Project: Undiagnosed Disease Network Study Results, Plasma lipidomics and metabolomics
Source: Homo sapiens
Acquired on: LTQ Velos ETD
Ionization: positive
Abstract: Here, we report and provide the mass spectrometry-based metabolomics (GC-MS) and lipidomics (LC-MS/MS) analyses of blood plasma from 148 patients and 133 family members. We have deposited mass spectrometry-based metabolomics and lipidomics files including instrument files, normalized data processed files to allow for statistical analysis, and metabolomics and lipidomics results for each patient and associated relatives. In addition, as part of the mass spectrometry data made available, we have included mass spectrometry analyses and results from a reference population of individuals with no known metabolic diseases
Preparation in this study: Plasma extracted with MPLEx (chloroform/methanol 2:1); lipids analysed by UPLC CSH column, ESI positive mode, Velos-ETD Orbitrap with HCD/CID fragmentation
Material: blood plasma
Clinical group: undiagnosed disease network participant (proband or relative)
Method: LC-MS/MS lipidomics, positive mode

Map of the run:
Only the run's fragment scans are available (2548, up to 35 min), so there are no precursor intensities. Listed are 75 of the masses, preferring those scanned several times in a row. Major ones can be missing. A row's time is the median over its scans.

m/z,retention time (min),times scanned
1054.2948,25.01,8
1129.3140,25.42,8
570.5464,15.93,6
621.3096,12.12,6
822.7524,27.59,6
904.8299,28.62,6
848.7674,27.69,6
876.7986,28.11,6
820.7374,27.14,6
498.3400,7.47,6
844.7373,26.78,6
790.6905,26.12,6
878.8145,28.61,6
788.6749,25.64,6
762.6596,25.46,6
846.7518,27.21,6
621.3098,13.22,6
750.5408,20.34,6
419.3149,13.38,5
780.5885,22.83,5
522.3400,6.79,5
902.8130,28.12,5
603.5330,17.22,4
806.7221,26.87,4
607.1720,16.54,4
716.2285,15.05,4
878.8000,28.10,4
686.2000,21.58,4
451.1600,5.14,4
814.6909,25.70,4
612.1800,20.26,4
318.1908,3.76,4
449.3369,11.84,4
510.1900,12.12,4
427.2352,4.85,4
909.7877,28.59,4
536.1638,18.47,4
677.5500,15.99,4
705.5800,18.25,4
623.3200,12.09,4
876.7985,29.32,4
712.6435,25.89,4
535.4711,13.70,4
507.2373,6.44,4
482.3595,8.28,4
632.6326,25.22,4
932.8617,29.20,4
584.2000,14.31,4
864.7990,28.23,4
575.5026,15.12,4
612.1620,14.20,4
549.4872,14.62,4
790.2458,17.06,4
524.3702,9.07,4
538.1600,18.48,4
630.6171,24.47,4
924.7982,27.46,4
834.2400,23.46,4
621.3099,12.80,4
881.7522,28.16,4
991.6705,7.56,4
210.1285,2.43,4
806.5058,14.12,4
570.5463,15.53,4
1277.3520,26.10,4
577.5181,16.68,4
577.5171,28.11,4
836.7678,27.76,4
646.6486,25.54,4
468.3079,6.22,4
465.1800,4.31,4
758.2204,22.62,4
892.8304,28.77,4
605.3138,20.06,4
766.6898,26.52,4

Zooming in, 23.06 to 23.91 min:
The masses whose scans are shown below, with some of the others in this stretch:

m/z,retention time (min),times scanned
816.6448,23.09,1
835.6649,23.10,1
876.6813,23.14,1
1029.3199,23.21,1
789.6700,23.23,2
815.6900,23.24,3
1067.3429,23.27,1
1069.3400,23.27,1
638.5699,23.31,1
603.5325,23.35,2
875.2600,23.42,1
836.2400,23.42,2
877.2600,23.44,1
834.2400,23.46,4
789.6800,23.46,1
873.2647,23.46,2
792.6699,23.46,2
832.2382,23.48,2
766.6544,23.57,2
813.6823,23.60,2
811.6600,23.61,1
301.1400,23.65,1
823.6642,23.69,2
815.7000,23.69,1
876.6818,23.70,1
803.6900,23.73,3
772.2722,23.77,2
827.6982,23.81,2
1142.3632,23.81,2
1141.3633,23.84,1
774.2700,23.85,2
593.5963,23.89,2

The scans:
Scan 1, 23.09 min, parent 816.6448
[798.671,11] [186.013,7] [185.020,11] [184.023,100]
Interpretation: Ion formula probably C46H91NO8P+. This scan alone may not settle the call.

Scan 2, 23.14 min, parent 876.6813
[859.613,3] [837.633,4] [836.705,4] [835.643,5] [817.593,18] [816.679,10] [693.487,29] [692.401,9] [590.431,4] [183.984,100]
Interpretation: Ion formula probably C52H95NO7P+. This scan alone may not settle the call. Much of the strong signal is not assigned to this ion.

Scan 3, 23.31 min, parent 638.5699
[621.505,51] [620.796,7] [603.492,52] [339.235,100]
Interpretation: Ion formula probably C39H76NO5+. This scan alone may not settle the call. Much of the strong signal is not assigned to this ion.

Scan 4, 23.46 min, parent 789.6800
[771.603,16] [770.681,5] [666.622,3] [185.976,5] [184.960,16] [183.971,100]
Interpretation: Ion formula probably C45H94N2O6P+. Another ion of the same compound would help confirm this. Much of the strong signal is not assigned to this ion.

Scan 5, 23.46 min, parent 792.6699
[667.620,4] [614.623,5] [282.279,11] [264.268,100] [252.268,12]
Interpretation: Likely the lipid HexCer 42:2;O2 (C48H91NO8, [M+H-H2O]+). Estimated probability 0.82.
Fragment ions: 252.268 C17H34N+ | 264.268 C18H34N+ | 282.279 C18H36NO+ | 614.623 C42H80NO+

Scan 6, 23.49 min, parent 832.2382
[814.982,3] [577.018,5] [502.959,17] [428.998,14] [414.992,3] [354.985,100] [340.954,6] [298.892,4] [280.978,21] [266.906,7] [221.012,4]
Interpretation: Reads as siloxane background ion. This scan alone may not settle the call. Estimated probability 0.93.

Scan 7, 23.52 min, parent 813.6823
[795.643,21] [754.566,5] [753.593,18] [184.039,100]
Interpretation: Likely formula C47H93N2O6P ([M+H]+, ion C47H94N2O6P+). This scan alone may not settle the call. Estimated probability 0.79.
Fragment ions: 184.039 C11H6NO2+

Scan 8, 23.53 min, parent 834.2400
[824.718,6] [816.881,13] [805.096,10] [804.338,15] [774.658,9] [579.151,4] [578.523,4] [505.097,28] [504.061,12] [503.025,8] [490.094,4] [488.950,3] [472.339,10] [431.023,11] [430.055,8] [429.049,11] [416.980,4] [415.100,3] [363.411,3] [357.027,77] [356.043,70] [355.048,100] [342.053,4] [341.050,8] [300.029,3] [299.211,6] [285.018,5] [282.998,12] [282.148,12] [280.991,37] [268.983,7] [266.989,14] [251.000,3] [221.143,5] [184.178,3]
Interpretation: Reads as siloxane background ion. This scan alone may not settle the call. Estimated probability 0.93.

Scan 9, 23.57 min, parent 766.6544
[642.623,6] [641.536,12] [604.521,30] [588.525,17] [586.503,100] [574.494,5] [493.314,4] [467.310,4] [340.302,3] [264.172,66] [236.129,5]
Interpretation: Likely formula C46H89NO8 ([M+H-H2O]+, ion C46H88NO7+). This scan alone may not settle the call. Estimated probability 0.92.
Fragment ions: 264.172 C16H24O3+• | 586.503 C34H68NO6+ | 641.536 C38H73O7+

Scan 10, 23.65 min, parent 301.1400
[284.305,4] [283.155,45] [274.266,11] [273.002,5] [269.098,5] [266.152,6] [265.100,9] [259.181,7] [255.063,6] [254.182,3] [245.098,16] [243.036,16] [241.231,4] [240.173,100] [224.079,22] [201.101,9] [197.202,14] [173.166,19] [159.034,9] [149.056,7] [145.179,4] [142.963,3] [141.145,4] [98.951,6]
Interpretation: The ion is C16H22NaO4+. Another ion of the same compound would help confirm this.

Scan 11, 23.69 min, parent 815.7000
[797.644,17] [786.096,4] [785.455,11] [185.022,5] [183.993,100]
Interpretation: Ion formula probably C47H96N2O6P+. This scan alone may not settle the call.

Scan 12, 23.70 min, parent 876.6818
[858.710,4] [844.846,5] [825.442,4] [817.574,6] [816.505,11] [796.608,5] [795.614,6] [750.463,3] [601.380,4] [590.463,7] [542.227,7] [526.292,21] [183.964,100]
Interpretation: Likely the lipid PC O-44:6 (C52H94NO7P, [M+H]+). This scan alone may not settle the call. Estimated probability 0.71.
Fragment ions: 183.964 C2H3NO7P+ | 526.292 C27H45NO7P+

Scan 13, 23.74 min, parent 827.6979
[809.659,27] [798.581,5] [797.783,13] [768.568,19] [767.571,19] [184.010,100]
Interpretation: Ion formula probably C48H96N2O6P+. This scan alone may not settle the call.

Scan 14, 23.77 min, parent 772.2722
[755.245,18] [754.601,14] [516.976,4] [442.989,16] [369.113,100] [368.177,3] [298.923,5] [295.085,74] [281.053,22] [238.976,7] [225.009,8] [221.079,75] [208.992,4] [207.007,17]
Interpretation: Reads as siloxane background ion. This scan alone may not settle the call. Estimated probability 0.93.

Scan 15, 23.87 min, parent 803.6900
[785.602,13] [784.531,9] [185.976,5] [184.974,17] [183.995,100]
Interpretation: Ion formula probably C46H94N2O6P+. The selected precursor is its M+2 isotope peak.

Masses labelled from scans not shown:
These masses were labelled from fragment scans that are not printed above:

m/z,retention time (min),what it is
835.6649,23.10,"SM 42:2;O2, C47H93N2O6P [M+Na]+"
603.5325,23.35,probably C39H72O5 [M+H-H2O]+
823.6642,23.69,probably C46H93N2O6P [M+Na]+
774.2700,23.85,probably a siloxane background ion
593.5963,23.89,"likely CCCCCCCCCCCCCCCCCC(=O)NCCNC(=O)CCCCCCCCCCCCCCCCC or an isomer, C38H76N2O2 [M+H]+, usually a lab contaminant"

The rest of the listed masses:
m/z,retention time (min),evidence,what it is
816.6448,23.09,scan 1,tentatively C46H91NO8P+
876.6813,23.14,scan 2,tentatively C52H95NO7P+ (the spectrum may be mixed)
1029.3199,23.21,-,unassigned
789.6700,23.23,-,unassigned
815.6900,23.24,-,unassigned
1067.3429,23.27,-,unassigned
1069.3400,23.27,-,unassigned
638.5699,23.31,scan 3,tentatively C39H76NO5+ (the spectrum may be mixed)
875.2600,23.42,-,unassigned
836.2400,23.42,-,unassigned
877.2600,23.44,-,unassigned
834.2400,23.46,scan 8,probably a siloxane background ion
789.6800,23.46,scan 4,tentatively C45H94N2O6P+ (the spectrum may be mixed)
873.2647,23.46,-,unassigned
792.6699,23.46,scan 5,"likely HexCer 42:2;O2, C48H91NO8 [M+H-H2O]+"
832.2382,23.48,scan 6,probably a siloxane background ion
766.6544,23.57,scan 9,probably C46H89NO8 [M+H-H2O]+
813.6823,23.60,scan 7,probably C47H93N2O6P [M+H]+
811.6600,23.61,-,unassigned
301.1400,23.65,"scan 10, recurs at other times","probably C16H22NaO4+ (perhaps background, or a peak's tail)"
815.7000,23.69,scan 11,tentatively C47H96N2O6P+
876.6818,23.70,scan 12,"likely PC O-44:6, C52H94NO7P [M+H]+"
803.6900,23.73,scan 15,perhaps an isotope peak of C46H94N2O6P+
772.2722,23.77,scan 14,probably a siloxane background ion
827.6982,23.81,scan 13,tentatively C48H96N2O6P+
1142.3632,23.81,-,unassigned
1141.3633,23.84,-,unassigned